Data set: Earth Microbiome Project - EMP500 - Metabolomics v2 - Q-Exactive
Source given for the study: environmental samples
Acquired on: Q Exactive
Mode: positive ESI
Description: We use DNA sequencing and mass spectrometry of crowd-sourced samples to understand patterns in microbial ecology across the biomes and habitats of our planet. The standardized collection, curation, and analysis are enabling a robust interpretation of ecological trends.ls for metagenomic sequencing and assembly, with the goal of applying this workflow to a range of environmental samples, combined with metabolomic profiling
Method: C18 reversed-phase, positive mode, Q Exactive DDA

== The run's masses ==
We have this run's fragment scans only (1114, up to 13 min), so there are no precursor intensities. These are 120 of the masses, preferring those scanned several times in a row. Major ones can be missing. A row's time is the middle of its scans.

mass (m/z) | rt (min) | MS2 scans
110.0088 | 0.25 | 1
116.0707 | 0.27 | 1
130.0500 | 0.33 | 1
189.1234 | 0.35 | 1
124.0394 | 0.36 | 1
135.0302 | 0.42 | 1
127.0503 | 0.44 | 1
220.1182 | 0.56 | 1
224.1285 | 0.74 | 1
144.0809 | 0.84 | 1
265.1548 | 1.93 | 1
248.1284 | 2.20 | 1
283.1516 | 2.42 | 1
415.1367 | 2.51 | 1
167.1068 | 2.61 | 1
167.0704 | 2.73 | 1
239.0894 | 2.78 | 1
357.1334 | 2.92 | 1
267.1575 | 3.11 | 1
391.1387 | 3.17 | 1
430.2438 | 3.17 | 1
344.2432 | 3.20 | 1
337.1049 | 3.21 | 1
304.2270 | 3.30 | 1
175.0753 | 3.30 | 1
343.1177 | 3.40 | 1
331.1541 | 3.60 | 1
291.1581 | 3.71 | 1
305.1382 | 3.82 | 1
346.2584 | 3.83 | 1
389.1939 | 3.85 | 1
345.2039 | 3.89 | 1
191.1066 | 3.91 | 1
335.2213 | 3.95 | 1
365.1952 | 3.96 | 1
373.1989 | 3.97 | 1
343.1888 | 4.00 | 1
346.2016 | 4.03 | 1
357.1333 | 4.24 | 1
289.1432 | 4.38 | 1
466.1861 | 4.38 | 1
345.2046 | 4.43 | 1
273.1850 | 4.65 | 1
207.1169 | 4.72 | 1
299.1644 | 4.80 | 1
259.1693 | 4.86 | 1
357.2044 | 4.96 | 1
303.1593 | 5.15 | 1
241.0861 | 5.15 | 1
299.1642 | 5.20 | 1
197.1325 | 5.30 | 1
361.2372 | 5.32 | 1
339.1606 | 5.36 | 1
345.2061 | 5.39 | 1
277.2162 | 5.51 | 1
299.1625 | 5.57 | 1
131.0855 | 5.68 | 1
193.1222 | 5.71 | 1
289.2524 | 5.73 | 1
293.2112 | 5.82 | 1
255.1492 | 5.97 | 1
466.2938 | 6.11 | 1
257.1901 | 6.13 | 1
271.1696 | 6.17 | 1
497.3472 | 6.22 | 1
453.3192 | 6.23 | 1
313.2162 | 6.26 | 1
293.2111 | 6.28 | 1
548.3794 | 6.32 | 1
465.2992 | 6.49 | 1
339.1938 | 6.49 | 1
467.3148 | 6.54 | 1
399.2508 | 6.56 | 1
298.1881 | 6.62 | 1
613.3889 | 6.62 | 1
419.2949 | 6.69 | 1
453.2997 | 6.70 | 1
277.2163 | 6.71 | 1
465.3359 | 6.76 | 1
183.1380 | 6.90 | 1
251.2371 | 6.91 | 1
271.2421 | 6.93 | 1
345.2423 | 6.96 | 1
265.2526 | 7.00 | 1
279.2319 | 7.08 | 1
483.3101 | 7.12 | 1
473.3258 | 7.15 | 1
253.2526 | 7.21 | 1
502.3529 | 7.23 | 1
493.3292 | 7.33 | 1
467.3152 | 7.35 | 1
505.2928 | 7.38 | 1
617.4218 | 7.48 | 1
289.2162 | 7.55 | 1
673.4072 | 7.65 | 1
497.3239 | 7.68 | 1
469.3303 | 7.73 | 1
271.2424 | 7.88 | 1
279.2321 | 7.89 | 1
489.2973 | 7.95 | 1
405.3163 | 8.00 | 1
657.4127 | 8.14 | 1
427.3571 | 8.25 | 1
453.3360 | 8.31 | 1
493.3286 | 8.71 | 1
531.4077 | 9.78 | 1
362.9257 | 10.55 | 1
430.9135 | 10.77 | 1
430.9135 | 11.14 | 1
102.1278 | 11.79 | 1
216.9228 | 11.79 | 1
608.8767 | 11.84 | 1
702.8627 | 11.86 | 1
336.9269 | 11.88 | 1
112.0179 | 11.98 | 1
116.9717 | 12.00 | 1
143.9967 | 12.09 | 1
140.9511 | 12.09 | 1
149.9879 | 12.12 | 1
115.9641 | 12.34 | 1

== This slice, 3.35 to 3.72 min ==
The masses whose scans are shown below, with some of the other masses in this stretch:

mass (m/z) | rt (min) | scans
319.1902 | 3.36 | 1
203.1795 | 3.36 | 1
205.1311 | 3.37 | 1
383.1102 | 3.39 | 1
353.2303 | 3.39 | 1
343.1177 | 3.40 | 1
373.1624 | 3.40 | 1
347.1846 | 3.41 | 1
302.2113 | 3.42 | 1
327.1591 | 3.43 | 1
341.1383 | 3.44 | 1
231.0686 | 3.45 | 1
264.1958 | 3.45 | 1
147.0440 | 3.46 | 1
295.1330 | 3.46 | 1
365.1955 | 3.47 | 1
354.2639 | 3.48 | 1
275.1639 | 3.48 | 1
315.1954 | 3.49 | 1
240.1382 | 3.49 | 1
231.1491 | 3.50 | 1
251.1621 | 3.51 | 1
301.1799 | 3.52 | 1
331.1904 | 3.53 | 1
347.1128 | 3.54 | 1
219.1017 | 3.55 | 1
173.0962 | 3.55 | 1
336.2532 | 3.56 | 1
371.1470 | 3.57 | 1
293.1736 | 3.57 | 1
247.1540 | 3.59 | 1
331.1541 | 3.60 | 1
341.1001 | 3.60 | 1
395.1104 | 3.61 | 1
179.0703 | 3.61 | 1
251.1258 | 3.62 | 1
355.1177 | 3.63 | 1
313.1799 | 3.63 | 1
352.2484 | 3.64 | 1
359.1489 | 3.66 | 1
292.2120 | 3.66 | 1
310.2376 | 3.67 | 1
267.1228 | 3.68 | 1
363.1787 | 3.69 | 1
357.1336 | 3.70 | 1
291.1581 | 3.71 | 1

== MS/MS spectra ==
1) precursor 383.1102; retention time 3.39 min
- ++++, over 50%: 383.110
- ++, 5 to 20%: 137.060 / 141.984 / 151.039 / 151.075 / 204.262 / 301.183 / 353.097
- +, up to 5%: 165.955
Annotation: Best ion formula, uncertain: C19H20NaO7+.

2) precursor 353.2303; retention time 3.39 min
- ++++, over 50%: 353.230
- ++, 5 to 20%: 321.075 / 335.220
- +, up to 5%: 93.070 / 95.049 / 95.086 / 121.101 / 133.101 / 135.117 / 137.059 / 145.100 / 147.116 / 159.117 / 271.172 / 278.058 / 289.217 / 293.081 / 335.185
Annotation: Best ion formula, uncertain: C18H34NaO5+. A better scan would help confirm this. Estimated probability 0.88.
Peak formulas, by exact mass:
- 93.070 = C7H9+
- 95.049 = C6H7O+
- 95.086 = C7H11+
- 137.059 = C8H9O2+
- 335.220 = C18H32NaO4+ (loss of H2O)
- 353.230 = C18H34NaO5+ (precursor)

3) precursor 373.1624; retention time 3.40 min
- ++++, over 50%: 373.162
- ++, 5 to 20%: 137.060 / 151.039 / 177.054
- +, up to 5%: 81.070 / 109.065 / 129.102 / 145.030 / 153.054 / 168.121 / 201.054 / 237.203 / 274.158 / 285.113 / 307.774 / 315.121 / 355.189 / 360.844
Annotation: By mass alone: 151.039 C8H7O3+, 137.060 C8H9O2+, 129.102 C6H13N2O+, 109.065 C7H9O+, 81.070 C6H9+. Formula: undetermined. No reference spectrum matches.

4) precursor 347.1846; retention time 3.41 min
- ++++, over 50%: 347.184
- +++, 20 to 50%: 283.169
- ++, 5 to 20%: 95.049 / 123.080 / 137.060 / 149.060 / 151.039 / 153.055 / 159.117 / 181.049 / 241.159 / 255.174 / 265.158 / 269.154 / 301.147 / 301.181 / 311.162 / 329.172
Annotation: Neutral losses: 2 H2O to 311.162, CH2O2 + H2O to 283.169. By mass alone: 153.055 C8H9O3+, 137.060 C8H9O2+, 123.080 C8H11O+, 95.049 C6H7O+. Formula: undetermined. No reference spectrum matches.

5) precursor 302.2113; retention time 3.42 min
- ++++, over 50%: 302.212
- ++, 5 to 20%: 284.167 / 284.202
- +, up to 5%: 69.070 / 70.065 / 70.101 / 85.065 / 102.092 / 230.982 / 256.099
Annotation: Best ion formula, uncertain: C19H28NO2+.

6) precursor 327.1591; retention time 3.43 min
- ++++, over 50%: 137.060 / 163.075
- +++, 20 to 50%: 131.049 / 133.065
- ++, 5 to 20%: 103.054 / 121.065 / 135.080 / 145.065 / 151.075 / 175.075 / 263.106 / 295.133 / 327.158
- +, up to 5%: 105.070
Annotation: The ion is C20H23O4+. Estimated probability 1.00.
Peak formulas, by exact mass:
- 103.054 = C8H7+
- 105.070 = C8H9+
- 121.065 = C8H9O+
- 131.049 = C9H7O+
- 133.065 = C9H9O+
- 135.080 = C9H11O+
- 137.060 = C8H9O2+
- 145.065 = C10H9O+
- 151.075 = C9H11O2+
- 163.075 = C10H11O2+
- 175.075 = C11H11O2+
- 263.106 = C18H15O2+
- 295.133 = C19H19O3+ (loss of CH4O)
- 327.158 = C20H23O4+ (precursor)

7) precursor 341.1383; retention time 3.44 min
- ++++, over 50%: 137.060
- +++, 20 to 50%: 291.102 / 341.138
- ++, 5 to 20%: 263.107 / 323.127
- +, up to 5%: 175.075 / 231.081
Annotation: The ion is C20H21O5+. Estimated probability 1.00.
Peak formulas, by exact mass:
- 137.060 = C8H9O2+
- 175.075 = C11H11O2+
- 231.081 = C17H11O+
- 263.107 = C18H15O2+ (loss of C2H6O3)
- 291.102 = C19H15O3+
- 323.127 = C20H19O4+ (loss of H2O)
- 341.138 = C20H21O5+ (precursor)

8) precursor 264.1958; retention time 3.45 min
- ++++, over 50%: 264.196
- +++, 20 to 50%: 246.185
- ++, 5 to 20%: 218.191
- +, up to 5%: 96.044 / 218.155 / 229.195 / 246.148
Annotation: Ion C16H26NO2+, likely [M+H]+ of C16H25NO2; structure open. Estimated probability 0.92.
Candidates for C16H25NO2 [M+H]+, with the chance of each:
- 11-pyridin-4-ylundecanoic acid, O=C(O)CCCCCCCCCCc1ccncc1, p=10%
- 11-pyridin-2-ylundecanoic acid, O=C(O)CCCCCCCCCCc1ccccn1, p=9%
- other, p=81%
Peak formulas, by exact mass:
- 96.044 = C5H6NO+
- 218.155 = C14H20NO+ (loss of C2H6O)
- 218.191 = C15H24N+ (loss of CH2O2)
- 246.185 = C16H24NO+ (loss of H2O)
- 264.196 = C16H26NO2+ (precursor)

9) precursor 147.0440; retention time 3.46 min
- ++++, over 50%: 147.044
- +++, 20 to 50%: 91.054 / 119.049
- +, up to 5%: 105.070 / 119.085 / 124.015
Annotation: The ion is C9H7O2+. Estimated probability 1.00.
Peak formulas, by exact mass:
- 91.054 = C7H7+ (loss of C2O2)
- 119.049 = C8H7O+ (loss of CO)
- 147.044 = C9H7O2+ (precursor)

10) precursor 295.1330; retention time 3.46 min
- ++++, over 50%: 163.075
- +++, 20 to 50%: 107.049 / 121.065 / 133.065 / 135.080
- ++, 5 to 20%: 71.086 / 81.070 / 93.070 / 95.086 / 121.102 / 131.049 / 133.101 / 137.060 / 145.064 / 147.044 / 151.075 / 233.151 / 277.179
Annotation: Best ion formula, uncertain: C19H19O3+. Estimated probability 0.86.
Peak formulas, by exact mass:
- 71.086 = C5H11+
- 81.070 = C6H9+
- 93.070 = C7H9+
- 95.086 = C7H11+
- 107.049 = C7H7O+
- 121.065 = C8H9O+
- 131.049 = C9H7O+
- 133.065 = C9H9O+
- 135.080 = C9H11O+
- 137.060 = C8H9O2+
- 145.064 = C10H9O+
- 147.044 = C9H7O2+
- 151.075 = C9H11O2+
- 163.075 = C10H11O2+

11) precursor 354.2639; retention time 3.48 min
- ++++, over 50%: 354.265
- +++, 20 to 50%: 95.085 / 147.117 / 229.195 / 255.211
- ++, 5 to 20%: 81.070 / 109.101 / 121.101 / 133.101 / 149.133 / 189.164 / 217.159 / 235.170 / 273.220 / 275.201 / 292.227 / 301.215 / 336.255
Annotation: The ion is C20H36NO4+. Estimated probability 1.00.
Peak formulas, by exact mass:
- 81.070 = C6H9+
- 95.085 = C7H11+
- 109.101 = C8H13+
- 149.133 = C11H17+
- 189.164 = C14H21+
- 229.195 = C17H25+
- 235.170 = C15H23O2+
- 255.211 = C19H27+
- 273.220 = C19H29O+
- 275.201 = C18H27O2+
- 292.227 = C18H30NO2+ (loss of C2H6O2)
- 354.265 = C20H36NO4+ (precursor)

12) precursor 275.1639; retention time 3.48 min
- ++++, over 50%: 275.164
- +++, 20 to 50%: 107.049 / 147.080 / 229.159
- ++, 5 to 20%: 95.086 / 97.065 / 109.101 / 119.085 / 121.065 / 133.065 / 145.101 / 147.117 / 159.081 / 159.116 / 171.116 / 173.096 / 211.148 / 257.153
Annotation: Tentatively Podocarpic acid, CC1(C(=O)O)CCCC2(C)c3cc(O)ccc3CCC12 or a related isomer (C17H22O3, [M+H]+). Estimated probability 0.51.
Candidates for C17H22O3 [M+H]+, with the chance of each:
- Podocarpic acid, CC1(C(=O)O)CCCC2(C)c3cc(O)ccc3CCC12, p=33%
- 13-Hydroxy-8,11,13-podocarpatrien-18-oic acid, CC1(C(=O)O)CCCC2(C)c3ccc(O)cc3CCC12, p=16%
- other, p=51%
Peak formulas, by exact mass:
- 95.086 = C7H11+
- 97.065 = C6H9O+
- 107.049 = C7H7O+
- 109.101 = C8H13+
- 119.085 = C9H11+
- 121.065 = C8H9O+
- 133.065 = C9H9O+
- 147.080 = C10H11O+
- 159.081 = C11H11O+
- 173.096 = C12H13O+
- 211.148 = C16H19+ (loss of CH2O2 + H2O)
- 229.159 = C16H21O+ (loss of CH2O2)
- 257.153 = C17H21O2+ (loss of H2O)
- 275.164 = C17H23O3+ (precursor)

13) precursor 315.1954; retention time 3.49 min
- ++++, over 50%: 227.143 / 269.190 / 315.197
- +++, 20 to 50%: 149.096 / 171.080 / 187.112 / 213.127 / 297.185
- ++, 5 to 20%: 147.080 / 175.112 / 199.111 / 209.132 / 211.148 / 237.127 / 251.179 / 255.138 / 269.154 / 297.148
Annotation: Ion C20H27O3+, likely [M+H]+ of C20H26O3; structure open. Estimated probability 0.91. Likely class: Prenol lipids.
Peak formulas, by exact mass:
- 147.080 = C10H11O+
- 149.096 = C10H13O+
- 171.080 = C12H11O+
- 175.112 = C12H15O+
- 187.112 = C13H15O+
- 199.111 = C14H15O+
- 209.132 = C16H17+
- 211.148 = C16H19+
- 213.127 = C15H17O+
- 227.143 = C16H19O+ (loss of C4H8O2)
- 237.127 = C17H17O+
- 251.179 = C19H23+ (loss of CH2O2 + H2O)
- 255.138 = C17H19O2+ (loss of C3H8O)
- 269.154 = C18H21O2+ (loss of C2H6O)
- 269.190 = C19H25O+ (loss of CH2O2)
- 297.185 = C20H25O2+ (loss of H2O)
- 315.197 = C20H27O3+ (precursor)

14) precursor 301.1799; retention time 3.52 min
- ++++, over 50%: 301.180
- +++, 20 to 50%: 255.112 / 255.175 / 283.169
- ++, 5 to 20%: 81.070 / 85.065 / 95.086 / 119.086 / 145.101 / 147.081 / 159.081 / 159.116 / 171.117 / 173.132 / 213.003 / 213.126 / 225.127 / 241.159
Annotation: The ion is C19H25O3+. Estimated probability 0.99.
Peak formulas, by exact mass:
- 81.070 = C6H9+
- 85.065 = C5H9O+
- 95.086 = C7H11+
- 119.086 = C9H11+
- 147.081 = C10H11O+
- 159.081 = C11H11O+
- 225.127 = C16H17O+ (loss of C3H8O2)
- 241.159 = C17H21O+ (loss of C2H4O2)
- 255.175 = C18H23O+ (loss of CH2O2)
- 283.169 = C19H23O2+ (loss of H2O)
- 301.180 = C19H25O3+ (precursor)

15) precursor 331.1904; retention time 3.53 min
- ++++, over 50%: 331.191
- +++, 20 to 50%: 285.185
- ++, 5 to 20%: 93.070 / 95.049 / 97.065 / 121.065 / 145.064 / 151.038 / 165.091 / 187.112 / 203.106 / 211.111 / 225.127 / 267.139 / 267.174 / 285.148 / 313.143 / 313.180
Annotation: The ion is C20H27O4+. Estimated probability 0.99.
Peak formulas, by exact mass:
- 93.070 = C7H9+
- 95.049 = C6H7O+
- 97.065 = C6H9O+
- 121.065 = C8H9O+
- 145.064 = C10H9O+
- 151.038 = C8H7O3+
- 165.091 = C10H13O2+
- 187.112 = C13H15O+
- 203.106 = C13H15O2+
- 211.111 = C15H15O+
- 225.127 = C16H17O+
- 267.139 = C18H19O2+
- 267.174 = C19H23O+ (loss of CH2O2 + H2O)
- 285.148 = C18H21O3+ (loss of C2H6O)
- 285.185 = C19H25O2+ (loss of CH2O2)
- 313.180 = C20H25O3+ (loss of H2O)
- 331.191 = C20H27O4+ (precursor)

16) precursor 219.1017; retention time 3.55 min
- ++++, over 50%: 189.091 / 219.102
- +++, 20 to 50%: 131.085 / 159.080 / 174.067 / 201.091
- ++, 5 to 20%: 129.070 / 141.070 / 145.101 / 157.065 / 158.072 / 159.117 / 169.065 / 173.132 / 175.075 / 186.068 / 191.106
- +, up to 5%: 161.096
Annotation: The ion is C13H15O3+. Estimated probability 1.00.
Peak formulas, by exact mass:
- 129.070 = C10H9+ (loss of C3H6O3)
- 141.070 = C11H9+ (loss of C2H6O3)
- 157.065 = C11H9O+ (loss of C2H6O2)
- 159.080 = C11H11O+ (loss of C2H4O2)
- 161.096 = C11H13O+ (loss of C2H2O2)
- 169.065 = C12H9O+
- 174.067 = C11H10O2+•
- 175.075 = C11H11O2+ (loss of C2H4O)
- 186.068 = C12H10O2+•
- 189.091 = C12H13O2+ (loss of CH2O)
- 191.106 = C12H15O2+ (loss of CO)
- 201.091 = C13H13O2+ (loss of H2O)
- 219.102 = C13H15O3+ (precursor)

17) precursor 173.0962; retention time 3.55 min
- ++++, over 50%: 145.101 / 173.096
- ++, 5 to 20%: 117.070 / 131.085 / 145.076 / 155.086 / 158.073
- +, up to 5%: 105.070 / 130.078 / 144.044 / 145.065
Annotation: The ion is C12H13O+. Estimated probability 0.99.
Peak formulas, by exact mass:
- 105.070 = C8H9+ (loss of C4H4O)
- 117.070 = C9H9+ (loss of C3H4O)
- 145.065 = C10H9O+ (loss of C2H4)
- 155.086 = C12H11+ (loss of H2O)
- 158.073 = C11H10O+•
- 173.096 = C12H13O+ (precursor)

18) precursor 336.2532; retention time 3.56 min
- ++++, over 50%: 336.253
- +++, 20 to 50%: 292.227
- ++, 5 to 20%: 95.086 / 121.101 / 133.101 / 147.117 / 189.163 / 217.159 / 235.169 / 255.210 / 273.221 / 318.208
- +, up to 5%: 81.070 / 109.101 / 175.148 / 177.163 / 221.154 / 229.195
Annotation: The ion is C20H34NO3+. Estimated probability 0.99.
Peak formulas, by exact mass:
- 81.070 = C6H9+
- 95.086 = C7H11+
- 109.101 = C8H13+
- 175.148 = C13H19+
- 177.163 = C13H21+
- 189.163 = C14H21+
- 217.159 = C15H21O+
- 221.154 = C14H21O2+
- 229.195 = C17H25+
- 235.169 = C15H23O2+
- 255.210 = C19H27+
- 273.221 = C19H29O+ (loss of CH5NO2)
- 292.227 = C18H30NO2+ (loss of C2H4O)
- 336.253 = C20H34NO3+ (precursor)

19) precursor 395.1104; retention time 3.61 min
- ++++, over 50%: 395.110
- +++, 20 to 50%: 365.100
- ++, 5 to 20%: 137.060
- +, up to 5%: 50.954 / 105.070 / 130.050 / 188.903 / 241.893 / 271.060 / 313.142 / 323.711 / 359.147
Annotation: Best ion formula, uncertain: C20H20NaO7+. Estimated probability 0.88.
Peak formulas, by exact mass:
- 105.070 = C8H9+
- 137.060 = C8H9O2+
- 271.060 = C15H11O5+
- 365.100 = C19H18NaO6+ (loss of CH2O)
- 395.110 = C20H20NaO7+ (precursor)

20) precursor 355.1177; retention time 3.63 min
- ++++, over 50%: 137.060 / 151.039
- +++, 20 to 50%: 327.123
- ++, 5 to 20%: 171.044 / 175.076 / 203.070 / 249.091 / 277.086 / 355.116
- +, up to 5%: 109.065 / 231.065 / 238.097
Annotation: The ion is C20H19O6+. Estimated probability 1.00.
Peak formulas, by exact mass:
- 109.065 = C7H9O+
- 137.060 = C8H9O2+
- 151.039 = C8H7O3+
- 171.044 = C11H7O2+
- 175.076 = C11H11O2+
- 203.070 = C12H11O3+
- 231.065 = C13H11O4+
- 249.091 = C17H13O2+
- 277.086 = C18H13O3+ (loss of C2H6O3)
- 327.123 = C19H19O5+ (loss of CO)
- 355.116 = C20H19O6+ (precursor)

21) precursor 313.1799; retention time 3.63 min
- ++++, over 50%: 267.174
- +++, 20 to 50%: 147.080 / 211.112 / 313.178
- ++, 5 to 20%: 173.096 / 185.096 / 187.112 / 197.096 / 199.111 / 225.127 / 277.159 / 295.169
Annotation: The ion is C20H25O3+. Estimated probability 1.00.
Peak formulas, by exact mass:
- 147.080 = C10H11O+
- 173.096 = C12H13O+
- 185.096 = C13H13O+
- 187.112 = C13H15O+
- 197.096 = C14H13O+
- 199.111 = C14H15O+
- 211.112 = C15H15O+
- 225.127 = C16H17O+ (loss of C4H8O2)
- 267.174 = C19H23O+ (loss of CH2O2)
- 277.159 = C20H21O+ (loss of 2 H2O)
- 295.169 = C20H23O2+ (loss of H2O)
- 313.178 = C20H25O3+ (precursor)

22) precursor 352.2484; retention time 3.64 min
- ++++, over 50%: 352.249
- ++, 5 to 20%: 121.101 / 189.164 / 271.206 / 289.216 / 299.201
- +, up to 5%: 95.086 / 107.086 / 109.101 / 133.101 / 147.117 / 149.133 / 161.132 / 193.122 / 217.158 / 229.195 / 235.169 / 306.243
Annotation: The ion is C20H34NO4+. Estimated probability 1.00.
Peak formulas, by exact mass:
- 95.086 = C7H11+
- 107.086 = C8H11+
- 109.101 = C8H13+
- 149.133 = C11H17+
- 161.132 = C12H17+
- 189.164 = C14H21+
- 193.122 = C12H17O2+
- 217.158 = C15H21O+
- 229.195 = C17H25+
- 235.169 = C15H23O2+
- 271.206 = C19H27O+
- 289.216 = C19H29O2+ (loss of CH5NO2)
- 299.201 = C20H27O2+ (loss of 2 H2O + NH3)
- 306.243 = C19H32NO2+ (loss of CH2O2)
- 352.249 = C20H34NO4+ (precursor)

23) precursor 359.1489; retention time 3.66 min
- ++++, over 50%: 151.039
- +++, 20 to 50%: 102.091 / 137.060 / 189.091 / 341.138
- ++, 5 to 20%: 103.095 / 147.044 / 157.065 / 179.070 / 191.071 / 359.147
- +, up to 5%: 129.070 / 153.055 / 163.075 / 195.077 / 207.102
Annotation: The ion is C20H23O6+. Estimated probability 1.00.
Peak formulas, by exact mass:
- 129.070 = C10H9+
- 137.060 = C8H9O2+
- 147.044 = C9H7O2+
- 151.039 = C8H7O3+
- 153.055 = C8H9O3+
- 157.065 = C11H9O+
- 163.075 = C10H11O2+
- 179.070 = C10H11O3+
- 189.091 = C12H13O2+
- 191.071 = C11H11O3+
- 207.102 = C12H15O3+
- 341.138 = C20H21O5+ (loss of H2O)
- 359.147 = C20H23O6+ (precursor)

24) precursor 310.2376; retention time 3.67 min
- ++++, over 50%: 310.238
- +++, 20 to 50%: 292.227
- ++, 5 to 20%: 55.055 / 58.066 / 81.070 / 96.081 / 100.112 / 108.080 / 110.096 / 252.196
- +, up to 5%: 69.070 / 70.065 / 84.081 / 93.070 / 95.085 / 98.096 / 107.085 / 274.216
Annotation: The ion is C18H32NO3+. Estimated probability 0.98.
Peak formulas, by exact mass:
- 55.055 = C4H7+
- 58.066 = C3H8N+
- 69.070 = C5H9+
- 70.065 = C4H8N+
- 81.070 = C6H9+
- 84.081 = C5H10N+
- 93.070 = C7H9+
- 95.085 = C7H11+
- 96.081 = C6H10N+
- 98.096 = C6H12N+
- 100.112 = C6H14N+
- 107.085 = C8H11+
- 108.080 = C7H10N+
- 110.096 = C7H12N+
- 252.196 = C15H26NO2+ (loss of C3H6O)
- 274.216 = C18H28NO+ (loss of 2 H2O)
- 292.227 = C18H30NO2+ (loss of H2O)
- 310.238 = C18H32NO3+ (precursor)

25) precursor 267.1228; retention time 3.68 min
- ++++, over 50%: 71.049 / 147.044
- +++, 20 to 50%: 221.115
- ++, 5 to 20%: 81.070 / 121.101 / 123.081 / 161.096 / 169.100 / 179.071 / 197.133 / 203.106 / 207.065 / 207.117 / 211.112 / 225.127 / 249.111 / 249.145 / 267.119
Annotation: Ion C14H19O5+, likely [M+H]+ of C14H18O5; structure open. Estimated probability 0.90.
Peak formulas, by exact mass:
- 71.049 = C4H7O+
- 81.070 = C6H9+
- 123.081 = C8H11O+
- 147.044 = C9H7O2+
- 161.096 = C11H13O+
- 169.100 = C13H13+
- 179.071 = C10H11O3+ (loss of C4H8O2)
- 203.106 = C13H15O2+ (loss of CH2O2 + H2O)
- 207.065 = C11H11O4+ (loss of C3H8O)

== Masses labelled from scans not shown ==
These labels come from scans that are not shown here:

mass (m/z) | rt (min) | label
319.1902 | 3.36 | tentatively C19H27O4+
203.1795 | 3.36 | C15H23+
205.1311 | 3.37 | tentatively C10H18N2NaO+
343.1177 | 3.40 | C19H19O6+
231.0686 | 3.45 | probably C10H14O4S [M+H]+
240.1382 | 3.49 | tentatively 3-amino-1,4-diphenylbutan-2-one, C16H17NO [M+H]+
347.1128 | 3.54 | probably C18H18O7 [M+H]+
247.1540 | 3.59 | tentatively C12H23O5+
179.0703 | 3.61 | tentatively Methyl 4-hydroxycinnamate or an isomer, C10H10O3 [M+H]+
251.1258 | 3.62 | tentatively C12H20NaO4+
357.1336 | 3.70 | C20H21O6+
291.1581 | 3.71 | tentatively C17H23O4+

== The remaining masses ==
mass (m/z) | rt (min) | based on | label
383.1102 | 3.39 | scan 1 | tentatively C19H20NaO7+
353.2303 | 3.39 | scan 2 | tentatively C18H34NaO5+
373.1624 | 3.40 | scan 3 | not assigned
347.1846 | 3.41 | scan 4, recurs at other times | not assigned (perhaps background, or a peak's tail)
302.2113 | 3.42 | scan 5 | tentatively C19H28NO2+
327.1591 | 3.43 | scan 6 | C20H23O4+
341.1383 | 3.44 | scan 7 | C20H21O5+
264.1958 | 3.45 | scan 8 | probably C16H25NO2 [M+H]+
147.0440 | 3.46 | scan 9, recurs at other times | C9H7O2+ (perhaps background, or a peak's tail)
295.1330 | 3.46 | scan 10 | tentatively C19H19O3+
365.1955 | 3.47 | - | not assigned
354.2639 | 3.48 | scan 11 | C20H36NO4+
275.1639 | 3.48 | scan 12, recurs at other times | tentatively Podocarpic acid or an isomer, C17H22O3 [M+H]+ (perhaps background, or a peak's tail)
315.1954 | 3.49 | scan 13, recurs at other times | probably C20H26O3 [M+H]+ (perhaps background, or a peak's tail)
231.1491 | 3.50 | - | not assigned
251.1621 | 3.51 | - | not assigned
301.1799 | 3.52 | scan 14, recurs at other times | C19H25O3+ (perhaps background, or a peak's tail)
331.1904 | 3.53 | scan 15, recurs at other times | C20H27O4+ (perhaps background, or a peak's tail)
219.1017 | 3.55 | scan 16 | C13H15O3+
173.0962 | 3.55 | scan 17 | C12H13O+
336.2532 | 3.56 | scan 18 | C20H34NO3+
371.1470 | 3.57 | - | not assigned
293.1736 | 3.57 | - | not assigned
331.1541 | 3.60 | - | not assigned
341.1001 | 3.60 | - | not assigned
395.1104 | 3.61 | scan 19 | tentatively C20H20NaO7+
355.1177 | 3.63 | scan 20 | C20H19O6+
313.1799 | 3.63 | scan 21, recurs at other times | C20H25O3+ (perhaps background, or a peak's tail)
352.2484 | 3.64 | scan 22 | C20H34NO4+
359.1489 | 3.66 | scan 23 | C20H23O6+
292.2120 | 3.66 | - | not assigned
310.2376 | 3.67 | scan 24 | C18H32NO3+
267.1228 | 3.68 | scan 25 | probably C14H18O5 [M+H]+
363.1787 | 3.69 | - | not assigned